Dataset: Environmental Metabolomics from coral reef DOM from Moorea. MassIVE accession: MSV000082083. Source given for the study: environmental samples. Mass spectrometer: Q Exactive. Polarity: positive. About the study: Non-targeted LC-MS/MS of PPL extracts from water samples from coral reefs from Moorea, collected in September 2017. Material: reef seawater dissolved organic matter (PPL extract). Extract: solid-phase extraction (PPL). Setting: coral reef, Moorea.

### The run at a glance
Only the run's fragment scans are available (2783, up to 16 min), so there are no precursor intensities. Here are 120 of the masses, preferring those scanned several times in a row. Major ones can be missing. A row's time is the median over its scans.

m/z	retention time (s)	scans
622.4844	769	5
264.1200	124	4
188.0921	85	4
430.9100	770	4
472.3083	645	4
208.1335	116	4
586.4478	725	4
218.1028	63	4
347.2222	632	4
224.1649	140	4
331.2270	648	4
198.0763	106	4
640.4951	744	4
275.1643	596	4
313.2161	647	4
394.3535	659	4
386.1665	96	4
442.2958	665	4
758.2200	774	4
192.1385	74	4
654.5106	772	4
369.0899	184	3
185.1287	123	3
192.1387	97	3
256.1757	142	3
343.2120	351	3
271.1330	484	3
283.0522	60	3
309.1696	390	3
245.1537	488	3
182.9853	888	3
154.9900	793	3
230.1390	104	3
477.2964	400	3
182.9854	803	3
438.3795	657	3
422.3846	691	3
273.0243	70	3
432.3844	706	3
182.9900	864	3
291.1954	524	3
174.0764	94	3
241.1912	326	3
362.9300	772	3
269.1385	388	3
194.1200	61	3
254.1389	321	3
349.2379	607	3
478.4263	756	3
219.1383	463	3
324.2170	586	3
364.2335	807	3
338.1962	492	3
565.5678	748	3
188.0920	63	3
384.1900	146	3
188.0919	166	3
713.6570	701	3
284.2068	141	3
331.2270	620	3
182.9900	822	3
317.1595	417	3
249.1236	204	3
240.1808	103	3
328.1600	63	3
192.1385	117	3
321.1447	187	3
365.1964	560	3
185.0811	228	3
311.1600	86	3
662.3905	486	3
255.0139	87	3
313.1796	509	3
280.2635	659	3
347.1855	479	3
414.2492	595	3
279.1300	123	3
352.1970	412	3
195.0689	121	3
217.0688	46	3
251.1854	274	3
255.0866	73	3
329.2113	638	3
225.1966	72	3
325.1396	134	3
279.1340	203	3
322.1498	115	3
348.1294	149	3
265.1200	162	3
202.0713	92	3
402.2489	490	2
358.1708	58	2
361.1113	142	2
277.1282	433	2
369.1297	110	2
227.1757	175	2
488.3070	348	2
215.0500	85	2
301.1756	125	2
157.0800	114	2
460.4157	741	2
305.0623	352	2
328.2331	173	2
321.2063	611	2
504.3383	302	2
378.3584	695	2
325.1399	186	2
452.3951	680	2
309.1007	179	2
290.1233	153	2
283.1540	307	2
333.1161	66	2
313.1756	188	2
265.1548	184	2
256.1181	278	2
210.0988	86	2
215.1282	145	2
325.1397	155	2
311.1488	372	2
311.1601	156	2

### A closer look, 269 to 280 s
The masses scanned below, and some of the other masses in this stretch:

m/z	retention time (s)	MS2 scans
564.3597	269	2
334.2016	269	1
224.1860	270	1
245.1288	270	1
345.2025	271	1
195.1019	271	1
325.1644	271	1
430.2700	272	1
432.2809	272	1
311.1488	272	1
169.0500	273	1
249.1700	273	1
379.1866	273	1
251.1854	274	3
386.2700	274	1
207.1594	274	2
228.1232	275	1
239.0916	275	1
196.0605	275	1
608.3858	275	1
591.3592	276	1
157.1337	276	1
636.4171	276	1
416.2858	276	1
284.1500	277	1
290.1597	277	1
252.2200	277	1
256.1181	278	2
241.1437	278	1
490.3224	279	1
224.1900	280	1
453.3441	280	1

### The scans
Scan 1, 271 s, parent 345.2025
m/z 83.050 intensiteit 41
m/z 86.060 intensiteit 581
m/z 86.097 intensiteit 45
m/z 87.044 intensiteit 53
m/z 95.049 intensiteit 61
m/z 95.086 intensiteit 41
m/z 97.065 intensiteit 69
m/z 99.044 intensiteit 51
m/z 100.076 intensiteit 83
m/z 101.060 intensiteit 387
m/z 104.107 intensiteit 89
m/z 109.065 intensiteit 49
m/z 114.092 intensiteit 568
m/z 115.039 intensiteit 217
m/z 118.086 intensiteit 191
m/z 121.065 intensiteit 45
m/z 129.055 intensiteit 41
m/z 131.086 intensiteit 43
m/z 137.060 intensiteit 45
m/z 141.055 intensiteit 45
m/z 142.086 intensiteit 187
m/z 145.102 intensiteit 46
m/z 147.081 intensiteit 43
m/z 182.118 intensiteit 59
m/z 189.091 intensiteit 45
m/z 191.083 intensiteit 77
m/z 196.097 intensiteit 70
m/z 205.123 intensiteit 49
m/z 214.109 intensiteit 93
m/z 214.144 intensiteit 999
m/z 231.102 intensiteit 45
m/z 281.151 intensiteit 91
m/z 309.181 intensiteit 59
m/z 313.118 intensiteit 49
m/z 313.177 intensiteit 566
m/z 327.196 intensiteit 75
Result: Ion C16H29N2O6+, likely [M+H]+ of C16H28N2O6; structure open. Class: Carboxylic acids and derivatives.
Peak formulas, by exact mass:
83.050 C5H7O+
86.060 C4H8NO+
86.097 C5H12N+
87.044 C4H7O2+
95.049 C6H7O+
95.086 C7H11+
97.065 C6H9O+
99.044 C5H7O2+
100.076 C5H10NO+
101.060 C5H9O2+
104.107 C5H14NO+
109.065 C7H9O+
114.092 C6H12NO+
115.039 C5H7O3+
118.086 C5H12NO2+
121.065 C8H9O+
129.055 C6H9O3+
137.060 C8H9O2+
141.055 C7H9O3+
142.086 C7H12NO2+
147.081 C10H11O+
182.118 C10H16NO2+
189.091 C12H13O2+
196.097 C10H14NO3+
205.123 C13H17O2+
214.144 C11H20NO3+
231.102 C14H15O3+
309.181 C16H25N2O4+ (loss of 2 H2O)
313.177 C15H25N2O5+ (loss of CH4O)

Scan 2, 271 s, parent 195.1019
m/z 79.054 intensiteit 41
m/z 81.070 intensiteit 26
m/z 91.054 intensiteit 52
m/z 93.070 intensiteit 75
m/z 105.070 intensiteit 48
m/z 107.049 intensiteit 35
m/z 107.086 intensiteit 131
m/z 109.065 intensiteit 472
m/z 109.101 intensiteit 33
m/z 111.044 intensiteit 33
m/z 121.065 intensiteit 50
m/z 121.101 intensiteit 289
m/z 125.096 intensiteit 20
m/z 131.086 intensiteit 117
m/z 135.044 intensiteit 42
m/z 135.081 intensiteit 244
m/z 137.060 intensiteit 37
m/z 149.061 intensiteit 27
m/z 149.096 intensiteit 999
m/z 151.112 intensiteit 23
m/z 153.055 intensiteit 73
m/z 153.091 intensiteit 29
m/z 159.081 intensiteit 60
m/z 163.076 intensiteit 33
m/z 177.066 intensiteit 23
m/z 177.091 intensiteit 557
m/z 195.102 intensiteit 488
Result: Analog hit: Terrecyclic Acid | C=C1C(=O)CC2C3CCC(C(=O)O)C12CC3(C)C | [M+H]+ | delta -54.0470 | -C4H6. Ion C11H15O3+, neutral C11H14O3. Treat the relationship as a lead only.
Peak formulas, by exact mass:
79.054 C6H7+
81.070 C6H9+
91.054 C7H7+
93.070 C7H9+
105.070 C8H9+ (loss of C3H6O3)
107.049 C7H7O+ (loss of C4H8O2)
107.086 C8H11+ (loss of C3H4O3)
109.065 C7H9O+ (loss of C4H6O2)
111.044 C6H7O2+ (loss of C5H8O)
121.065 C8H9O+ (loss of C3H6O2)
121.101 C9H13+ (loss of C2H2O3)
135.081 C9H11O+ (loss of C2H4O2)
149.096 C10H13O+ (loss of CH2O2)
153.091 C9H13O2+ (loss of C2H2O)
159.081 C11H11O+ (loss of 2 H2O)
177.091 C11H13O2+ (loss of H2O)
195.102 precursor

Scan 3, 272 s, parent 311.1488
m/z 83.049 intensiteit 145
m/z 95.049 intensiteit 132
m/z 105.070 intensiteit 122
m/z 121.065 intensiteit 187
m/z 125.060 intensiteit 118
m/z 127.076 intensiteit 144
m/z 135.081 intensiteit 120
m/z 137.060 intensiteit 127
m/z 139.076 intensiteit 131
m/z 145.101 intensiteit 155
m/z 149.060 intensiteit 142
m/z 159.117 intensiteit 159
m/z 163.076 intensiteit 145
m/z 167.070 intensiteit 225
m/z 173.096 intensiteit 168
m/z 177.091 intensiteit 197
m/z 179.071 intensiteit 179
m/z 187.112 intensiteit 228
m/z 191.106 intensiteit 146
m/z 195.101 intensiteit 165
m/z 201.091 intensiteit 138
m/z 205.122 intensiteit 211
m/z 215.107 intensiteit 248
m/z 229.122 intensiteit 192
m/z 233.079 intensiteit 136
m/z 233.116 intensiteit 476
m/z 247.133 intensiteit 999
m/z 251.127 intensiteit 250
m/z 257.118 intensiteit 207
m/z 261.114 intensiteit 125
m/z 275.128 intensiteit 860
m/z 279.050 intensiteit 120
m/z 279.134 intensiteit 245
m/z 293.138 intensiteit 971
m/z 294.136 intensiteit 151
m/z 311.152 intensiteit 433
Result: Ion C16H23O6+, likely [M+H]+ of C16H22O6; structure open.
Peak formulas, by exact mass:
83.049 C5H7O+
95.049 C6H7O+
105.070 C8H9+
121.065 C8H9O+
125.060 C7H9O2+
127.076 C7H11O2+
135.081 C9H11O+
137.060 C8H9O2+
139.076 C8H11O2+
149.060 C9H9O2+
159.117 C12H15+
163.076 C10H11O2+
167.070 C9H11O3+
173.096 C12H13O+
177.091 C11H13O2+
179.071 C10H11O3+
187.112 C13H15O+
195.101 C11H15O3+
201.091 C13H13O2+
205.122 C13H17O2+
215.107 C14H15O2+
229.122 C15H17O2+
247.133 C15H19O3+ (loss of CH2O2 + H2O)
251.127 C14H19O4+ (loss of C2H4O2)
257.118 C16H17O3+ (loss of 3 H2O)
275.128 C16H19O4+ (loss of 2 H2O)
293.138 C16H21O5+ (loss of H2O)
311.152 precursor

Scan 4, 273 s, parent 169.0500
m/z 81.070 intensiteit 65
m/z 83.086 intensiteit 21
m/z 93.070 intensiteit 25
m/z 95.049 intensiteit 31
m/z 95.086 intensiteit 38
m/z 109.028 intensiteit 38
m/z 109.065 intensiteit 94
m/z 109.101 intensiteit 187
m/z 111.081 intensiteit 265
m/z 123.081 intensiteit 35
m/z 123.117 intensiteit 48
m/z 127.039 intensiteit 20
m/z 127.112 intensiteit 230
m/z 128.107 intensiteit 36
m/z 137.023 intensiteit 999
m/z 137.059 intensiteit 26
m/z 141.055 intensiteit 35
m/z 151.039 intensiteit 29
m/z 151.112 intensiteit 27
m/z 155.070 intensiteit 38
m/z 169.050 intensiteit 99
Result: Ion C8H9O4+, likely [M+H]+ of C8H8O4; structure open.
Peak formulas, by exact mass:
81.070 C6H9+ (loss of C2O4)
137.023 C7H5O3+ (loss of CH4O)
169.050 precursor
Possible structures for C8H8O4 [M+H]+ (probability):
0.23 2,5-Dimethoxy-1,4-benzoquinone, COC1=CC(=O)C(OC)=CC1=O
0.06 2,6-Dimethoxyquinone, COC1=CC(=O)C=C(OC)C1=O
0.05 3,5-dimethoxycyclohexa-3,5-diene-1,2-dione, COC1=CC(=O)C(=O)C(OC)=C1
0.66 none of these

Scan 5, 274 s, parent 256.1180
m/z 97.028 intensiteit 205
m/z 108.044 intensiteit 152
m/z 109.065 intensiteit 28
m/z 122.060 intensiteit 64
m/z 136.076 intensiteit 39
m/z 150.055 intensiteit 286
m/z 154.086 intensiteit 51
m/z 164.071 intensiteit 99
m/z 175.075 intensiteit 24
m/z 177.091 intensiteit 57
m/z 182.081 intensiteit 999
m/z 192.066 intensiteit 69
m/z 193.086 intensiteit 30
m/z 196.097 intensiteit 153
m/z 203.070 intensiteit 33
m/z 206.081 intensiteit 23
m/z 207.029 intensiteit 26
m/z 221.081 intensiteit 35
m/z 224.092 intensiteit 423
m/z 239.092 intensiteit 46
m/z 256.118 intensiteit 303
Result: Ion formula C12H18NO5+; adduct and structure open.
Peak formulas, by exact mass:
97.028 C5H5O2+
108.044 C6H6NO+
122.060 C7H8NO+
150.055 C8H8NO2+
154.086 C8H12NO2+
164.071 C9H10NO2+ (loss of C3H8O3)
177.091 C11H13O2+ (loss of CH5NO3)
182.081 C9H12NO3+ (loss of C3H6O2)
192.066 C10H10NO3+
196.097 C10H14NO3+ (loss of C2H4O2)
224.092 C11H14NO4+ (loss of CH4O)
239.092 C12H15O5+ (loss of NH3)
256.118 precursor

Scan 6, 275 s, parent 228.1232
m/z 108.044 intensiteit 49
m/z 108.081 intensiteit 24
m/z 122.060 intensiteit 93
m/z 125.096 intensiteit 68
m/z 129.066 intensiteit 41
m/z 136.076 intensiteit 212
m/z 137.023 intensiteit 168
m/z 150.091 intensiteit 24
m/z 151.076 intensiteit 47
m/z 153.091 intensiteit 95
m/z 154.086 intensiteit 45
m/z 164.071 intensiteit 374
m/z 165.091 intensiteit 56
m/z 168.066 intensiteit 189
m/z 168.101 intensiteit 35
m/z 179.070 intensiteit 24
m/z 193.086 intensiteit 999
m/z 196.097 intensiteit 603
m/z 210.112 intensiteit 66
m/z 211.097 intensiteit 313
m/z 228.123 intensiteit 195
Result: Ion formula C11H18NO4+; adduct and structure open.
Peak formulas, by exact mass:
108.044 C6H6NO+
122.060 C7H8NO+
125.096 C8H13O+
136.076 C8H10NO+ (loss of C3H8O3)
151.076 C9H11O2+ (loss of C2H7NO2)
153.091 C9H13O2+ (loss of C2H5NO2)
154.086 C8H12NO2+ (loss of C3H6O2)
164.071 C9H10NO2+
165.091 C10H13O2+ (loss of CH5NO2)
168.066 C8H10NO3+ (loss of C3H8O)
193.086 C11H13O3+ (loss of H2O + NH3)
196.097 C10H14NO3+ (loss of CH4O)
210.112 C11H16NO3+ (loss of H2O)
211.097 C11H15O4+ (loss of NH3)
228.123 precursor

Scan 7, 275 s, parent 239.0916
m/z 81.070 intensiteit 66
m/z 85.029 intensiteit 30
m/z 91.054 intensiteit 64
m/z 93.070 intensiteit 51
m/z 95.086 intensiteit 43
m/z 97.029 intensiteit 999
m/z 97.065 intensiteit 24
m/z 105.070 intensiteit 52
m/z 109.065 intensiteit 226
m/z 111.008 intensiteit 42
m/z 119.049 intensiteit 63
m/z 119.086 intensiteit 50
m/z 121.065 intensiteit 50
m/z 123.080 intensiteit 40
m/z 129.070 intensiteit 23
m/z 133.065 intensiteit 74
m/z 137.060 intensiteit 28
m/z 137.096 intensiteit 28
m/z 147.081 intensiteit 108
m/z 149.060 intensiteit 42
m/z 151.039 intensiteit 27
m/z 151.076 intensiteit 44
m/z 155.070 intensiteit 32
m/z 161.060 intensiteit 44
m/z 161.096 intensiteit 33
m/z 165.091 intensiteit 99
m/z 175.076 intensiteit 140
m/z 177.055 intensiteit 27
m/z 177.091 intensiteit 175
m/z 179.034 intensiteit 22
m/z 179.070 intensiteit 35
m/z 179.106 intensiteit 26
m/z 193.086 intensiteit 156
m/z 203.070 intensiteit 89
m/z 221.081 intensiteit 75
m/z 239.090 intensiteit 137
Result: Ion C12H15O5+, likely [M+H]+ of C12H14O5; structure open.
Peak formulas, by exact mass:
81.070 C6H9+
91.054 C7H7+
93.070 C7H9+
95.086 C7H11+
97.029 C5H5O2+
105.070 C8H9+
109.065 C7H9O+
111.008 C5H3O3+
119.049 C8H7O+
119.086 C9H11+
121.065 C8H9O+
123.080 C8H11O+
133.065 C9H9O+
147.081 C10H11O+ (loss of C2H4O4)
149.060 C9H9O2+ (loss of C3H6O3)
151.076 C9H11O2+ (loss of C3H4O3)
161.060 C10H9O2+ (loss of C2H6O3)
165.091 C10H13O2+ (loss of C2H2O3)
175.076 C11H11O2+ (loss of CH2O2 + H2O)
177.091 C11H13O2+ (loss of CH2O3)
193.086 C11H13O3+ (loss of CH2O2)
203.070 C12H11O3+ (loss of 2 H2O)
221.081 C12H13O4+ (loss of H2O)
239.090 precursor

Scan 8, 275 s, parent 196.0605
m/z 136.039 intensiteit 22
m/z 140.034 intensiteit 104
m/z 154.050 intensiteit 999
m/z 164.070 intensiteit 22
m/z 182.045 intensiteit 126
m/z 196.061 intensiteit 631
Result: Ion formula C9H10NO4+; adduct and structure open. Class: Pyridines and derivatives.
Peak formulas, by exact mass:
140.034 C6H6NO3+ (loss of C3H4O)
154.050 C7H8NO3+ (loss of C2H2O)
182.045 C8H8NO4+ (loss of CH2)
196.061 precursor

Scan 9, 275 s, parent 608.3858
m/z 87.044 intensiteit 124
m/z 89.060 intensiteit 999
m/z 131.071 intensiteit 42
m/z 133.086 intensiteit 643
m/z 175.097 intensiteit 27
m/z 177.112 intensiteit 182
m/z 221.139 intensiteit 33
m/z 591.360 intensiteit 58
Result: Tentative: HO-PEG13-OH (C26H54O14, [M+NH4]+), OCCOCCOCCOCCOCCOCCOCCOCCOCCOCCOCCOCCOCCO, or a close isomer.
Peak formulas, by exact mass:
87.044 C4H7O2+
89.060 C4H9O2+
133.086 C6H13O3+
177.112 C8H17O4+
221.139 C10H21O5+

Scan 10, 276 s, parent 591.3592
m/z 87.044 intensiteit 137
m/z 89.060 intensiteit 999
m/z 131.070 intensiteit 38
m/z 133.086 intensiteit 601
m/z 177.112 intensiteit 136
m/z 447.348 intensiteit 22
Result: Comes out with scan 9, and the two masses fit one molecule, C26H54O14, as [M+NH4]+ there and [M+H]+ here. [M+H]+, C26H54O14, OCCOCCOCCOCCOCCOCCOCCOCCOCCOCCOCCOCCOCCO, HO-PEG13-OH [level 2].
Peak formulas, by exact mass:
87.044 C4H7O2+
89.060 C4H9O2+ from *CCOCCO
131.070 C6H11O3+
133.086 C6H13O3+ from *CCOCCOCCO
177.112 C8H17O4+ from *CCOCCOCCOCCO

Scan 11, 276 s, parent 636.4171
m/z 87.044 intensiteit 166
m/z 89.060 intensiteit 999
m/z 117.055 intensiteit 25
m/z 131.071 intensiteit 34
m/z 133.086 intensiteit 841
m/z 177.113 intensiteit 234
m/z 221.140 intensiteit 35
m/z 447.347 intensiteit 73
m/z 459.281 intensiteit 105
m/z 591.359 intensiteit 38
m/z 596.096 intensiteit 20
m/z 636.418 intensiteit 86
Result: Ion C28H62NO14+, likely [M+NH4]+ of C28H58O14; structure open. Class: Organooxygen compounds.
Peak formulas, by exact mass:
87.044 C4H7O2+
89.060 C4H9O2+
133.086 C6H13O3+
177.113 C8H17O4+
459.281 C20H43O11+
636.418 precursor
Possible structures for C28H58O14 [M+NH4]+ (probability):
0.19 CCOCCOCCOCCOCCOCCOCCOCCOCCOCCOCCOCCOCCOCCO
0.13 OCCOCCOCCOCCOCCOCCOCCCCOCCOCCOCCOCCOCCOCCO (in silico)
0.68 none of these

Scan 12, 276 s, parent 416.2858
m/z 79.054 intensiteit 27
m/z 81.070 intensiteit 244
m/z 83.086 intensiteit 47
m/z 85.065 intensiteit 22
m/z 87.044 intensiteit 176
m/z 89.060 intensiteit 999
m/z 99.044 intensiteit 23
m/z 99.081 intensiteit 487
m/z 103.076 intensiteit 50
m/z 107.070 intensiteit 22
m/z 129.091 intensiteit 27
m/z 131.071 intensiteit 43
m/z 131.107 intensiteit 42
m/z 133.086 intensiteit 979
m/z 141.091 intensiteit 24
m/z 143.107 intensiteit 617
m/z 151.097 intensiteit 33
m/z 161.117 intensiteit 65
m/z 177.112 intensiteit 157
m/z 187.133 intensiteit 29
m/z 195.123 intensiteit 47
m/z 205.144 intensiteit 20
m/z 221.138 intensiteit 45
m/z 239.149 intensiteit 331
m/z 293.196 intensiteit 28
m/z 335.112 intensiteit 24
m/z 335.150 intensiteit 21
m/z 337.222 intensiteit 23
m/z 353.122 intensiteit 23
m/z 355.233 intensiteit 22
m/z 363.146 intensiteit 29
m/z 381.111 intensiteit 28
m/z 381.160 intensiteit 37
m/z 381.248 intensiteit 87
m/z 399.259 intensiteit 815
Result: Ion C18H42NO9+, likely [M+NH4]+ of C18H38O9; structure open. Class: Organooxygen compounds.
Peak formulas, by exact mass:
81.070 C6H9+
83.086 C6H11+
87.044 C4H7O2+
89.060 C4H9O2+
99.081 C6H11O+
103.076 C5H11O2+
131.071 C6H11O3+
131.107 C7H15O2+
133.086 C6H13O3+
143.107 C8H15O2+
161.117 C8H17O3+
177.112 C8H17O4+
195.123 C8H19O5+
221.138 C10H21O5+
239.149 C10H23O6+
381.248 C18H37O8+ (loss of H2O + NH3)
399.259 C18H39O9+ (loss of NH3)

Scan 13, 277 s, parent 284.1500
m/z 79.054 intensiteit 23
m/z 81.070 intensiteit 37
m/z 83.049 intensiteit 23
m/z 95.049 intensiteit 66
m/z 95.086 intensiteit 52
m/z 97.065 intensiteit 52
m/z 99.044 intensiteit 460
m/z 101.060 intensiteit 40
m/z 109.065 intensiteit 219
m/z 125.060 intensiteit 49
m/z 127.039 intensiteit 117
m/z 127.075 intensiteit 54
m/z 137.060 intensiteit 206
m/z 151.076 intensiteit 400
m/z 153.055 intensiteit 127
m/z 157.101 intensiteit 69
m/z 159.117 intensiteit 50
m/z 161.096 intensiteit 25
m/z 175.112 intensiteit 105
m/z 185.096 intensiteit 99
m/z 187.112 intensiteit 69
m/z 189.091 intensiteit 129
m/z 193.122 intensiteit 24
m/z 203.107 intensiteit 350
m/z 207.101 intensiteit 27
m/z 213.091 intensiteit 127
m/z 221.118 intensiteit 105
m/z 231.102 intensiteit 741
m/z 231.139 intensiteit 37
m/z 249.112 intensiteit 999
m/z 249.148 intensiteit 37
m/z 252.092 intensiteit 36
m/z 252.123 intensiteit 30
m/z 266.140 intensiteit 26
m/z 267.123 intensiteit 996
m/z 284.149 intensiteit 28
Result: Ion C14H22NO5+, likely [M+NH4]+ of C14H18O5; structure open.
Peak formulas, by exact mass:
95.049 C6H7O+
95.086 C7H11+
97.065 C6H9O+
99.044 C5H7O2+
109.065 C7H9O+
125.060 C7H9O2+
127.039 C6H7O3+
127.075 C7H11O2+
137.060 C8H9O2+
151.076 C9H11O2+
153.055 C8H9O3+
157.101 C12H13+
159.117 C12H15+
175.112 C12H15O+
185.096 C13H13O+
187.112 C13H15O+
189.091 C12H13O2+
203.107 C13H15O2+
213.091 C14H13O2+
221.118 C13H17O3+ (loss of CH5NO2)
231.102 C14H15O3+ (loss of 2 H2O + NH3)
249.112 C14H17O4+ (loss of H2O + NH3)
267.123 C14H19O5+ (loss of NH3)
284.149 precursor

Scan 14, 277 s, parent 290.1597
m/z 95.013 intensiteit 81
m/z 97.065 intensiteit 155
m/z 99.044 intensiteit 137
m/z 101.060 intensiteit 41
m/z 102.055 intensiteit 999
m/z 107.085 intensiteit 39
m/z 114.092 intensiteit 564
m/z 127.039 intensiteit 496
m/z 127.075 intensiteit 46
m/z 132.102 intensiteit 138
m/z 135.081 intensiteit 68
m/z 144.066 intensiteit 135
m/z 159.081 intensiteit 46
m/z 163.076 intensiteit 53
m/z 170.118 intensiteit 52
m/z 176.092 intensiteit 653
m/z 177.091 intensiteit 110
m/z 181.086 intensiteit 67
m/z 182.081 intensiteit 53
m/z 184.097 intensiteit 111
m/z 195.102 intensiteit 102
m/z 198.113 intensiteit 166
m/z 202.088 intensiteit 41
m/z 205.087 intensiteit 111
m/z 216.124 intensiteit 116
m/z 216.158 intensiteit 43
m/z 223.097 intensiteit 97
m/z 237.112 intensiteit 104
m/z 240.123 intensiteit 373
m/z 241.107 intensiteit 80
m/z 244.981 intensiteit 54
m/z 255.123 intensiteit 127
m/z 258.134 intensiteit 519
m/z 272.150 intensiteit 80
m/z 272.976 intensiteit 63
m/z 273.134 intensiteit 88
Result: Ion C13H24NO6+, likely [M+H]+ of C13H23NO6; structure open.
Peak formulas, by exact mass:
95.013 C5H3O2+
97.065 C6H9O+
99.044 C5H7O2+
101.060 C5H9O2+
102.055 C4H8NO2+
114.092 C6H12NO+
127.039 C6H7O3+
127.075 C7H11O2+
132.102 C6H14NO2+
135.081 C9H11O+
144.066 C6H10NO3+
159.081 C11H11O+
163.076 C10H11O2+
170.118 C9H16NO2+
176.092 C7H14NO4+
177.091 C11H13O2+
181.086 C10H13O3+
184.097 C9H14NO3+
195.102 C11H15O3+
198.113 C10H16NO3+ (loss of C3H8O3)
205.087 C12H13O3+
216.124 C10H18NO4+ (loss of C3H6O2)
223.097 C12H15O4+
237.112 C13H17O4+ (loss of 2 H2O + NH3)
240.123 C12H18NO4+
241.107 C12H17O5+
255.123 C13H19O5+ (loss of H2O + NH3)
258.134 C12H20NO5+ (loss of CH4O)
272.150 C13H22NO5+ (loss of H2O)
273.134 C13H21O6+ (loss of NH3)

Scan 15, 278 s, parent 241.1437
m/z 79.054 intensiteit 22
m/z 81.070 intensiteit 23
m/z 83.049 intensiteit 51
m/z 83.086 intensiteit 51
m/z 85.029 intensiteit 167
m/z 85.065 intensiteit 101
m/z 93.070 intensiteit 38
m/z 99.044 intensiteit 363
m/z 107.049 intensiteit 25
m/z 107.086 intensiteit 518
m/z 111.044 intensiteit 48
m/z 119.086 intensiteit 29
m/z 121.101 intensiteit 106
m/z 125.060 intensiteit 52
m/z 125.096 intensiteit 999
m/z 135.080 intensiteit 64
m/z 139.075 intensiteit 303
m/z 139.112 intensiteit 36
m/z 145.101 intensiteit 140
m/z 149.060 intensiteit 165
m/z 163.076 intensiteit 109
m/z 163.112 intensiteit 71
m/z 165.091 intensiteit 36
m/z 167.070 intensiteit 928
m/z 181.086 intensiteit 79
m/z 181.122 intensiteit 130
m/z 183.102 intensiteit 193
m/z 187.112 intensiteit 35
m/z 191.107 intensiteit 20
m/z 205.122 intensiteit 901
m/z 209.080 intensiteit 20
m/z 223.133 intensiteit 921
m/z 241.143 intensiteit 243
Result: Ion C13H21O4+, likely [M+H]+ of C13H20O4; structure open.
Peak formulas, by exact mass:
83.049 C5H7O+
83.086 C6H11+
85.029 C4H5O2+
85.065 C5H9O+
99.044 C5H7O2+
107.086 C8H11+
111.044 C6H7O2+
121.101 C9H13+
125.060 C7H9O2+
125.096 C8H13O+
135.080 C9H11O+
139.075 C8H11O2+
163.076 C10H11O2+
163.112 C11H15O+ (loss of C2H6O3)
167.070 C9H11O3+ (loss of C4H10O)
181.086 C10H13O3+ (loss of C3H8O)
181.122 C11H17O2+ (loss of C2H4O2)
183.102 C10H15O3+ (loss of C3H6O)
205.122 C13H17O2+ (loss of 2 H2O)
223.133 C13H19O3+ (loss of H2O)
241.143 precursor

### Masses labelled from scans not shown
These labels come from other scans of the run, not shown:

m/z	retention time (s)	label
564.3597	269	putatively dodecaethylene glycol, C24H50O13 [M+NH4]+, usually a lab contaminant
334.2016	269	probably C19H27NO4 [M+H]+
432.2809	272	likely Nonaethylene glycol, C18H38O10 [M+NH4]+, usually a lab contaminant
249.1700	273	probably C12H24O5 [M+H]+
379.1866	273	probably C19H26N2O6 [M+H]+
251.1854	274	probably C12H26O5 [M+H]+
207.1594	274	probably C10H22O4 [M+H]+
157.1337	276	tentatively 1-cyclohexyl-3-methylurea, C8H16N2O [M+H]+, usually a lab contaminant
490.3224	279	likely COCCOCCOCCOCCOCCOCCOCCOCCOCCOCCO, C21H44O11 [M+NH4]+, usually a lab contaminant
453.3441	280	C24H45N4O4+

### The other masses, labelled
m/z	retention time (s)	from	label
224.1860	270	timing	probably [M+NH4]+ of the molecule that gives 207.1594 (C10H22O4)
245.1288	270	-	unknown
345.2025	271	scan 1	probably C16H28N2O6 [M+H]+
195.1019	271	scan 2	probably C11H14O3 [M+H]+
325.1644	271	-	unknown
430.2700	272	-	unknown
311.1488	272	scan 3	probably C16H22O6 [M+H]+
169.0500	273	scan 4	probably C8H8O4 [M+H]+
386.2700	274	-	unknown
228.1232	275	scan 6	C11H18NO4+
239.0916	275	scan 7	probably C12H14O5 [M+H]+
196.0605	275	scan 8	C9H10NO4+
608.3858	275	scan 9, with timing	probably [M+NH4]+ of the molecule that gives 591.3592 (putatively HO-PEG13-OH), usually a lab contaminant
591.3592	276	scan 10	putatively HO-PEG13-OH, C26H54O14 [M+H]+, usually a lab contaminant
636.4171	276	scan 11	probably C28H58O14 [M+NH4]+, in a PEG-type series, so probably a contaminant
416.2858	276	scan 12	probably C18H38O9 [M+NH4]+, in a PEG-type series, so probably a contaminant
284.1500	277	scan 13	probably C14H18O5 [M+NH4]+
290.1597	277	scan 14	probably C13H23NO6 [M+H]+
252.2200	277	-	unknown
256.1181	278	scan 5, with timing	probably [M+NH4]+ of the molecule that gives 239.0916 (C12H14O5)
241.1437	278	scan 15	probably C13H20O4 [M+H]+
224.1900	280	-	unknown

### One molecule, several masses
- At 274 s, 2 masses probably come from one molecule, C10H22O4: 207.1594 [M+H]+ and 224.1860 [M+NH4]+.
- At 275 s, 2 masses probably come from one molecule, C12H14O5: 239.0916 [M+H]+ and 256.1181 [M+NH4]+.
- At 276 s, 2 masses probably come from one molecule, putatively HO-PEG13-OH (C26H54O14), usually a lab contaminant: 591.3592 [M+H]+ and 608.3858 [M+NH4]+.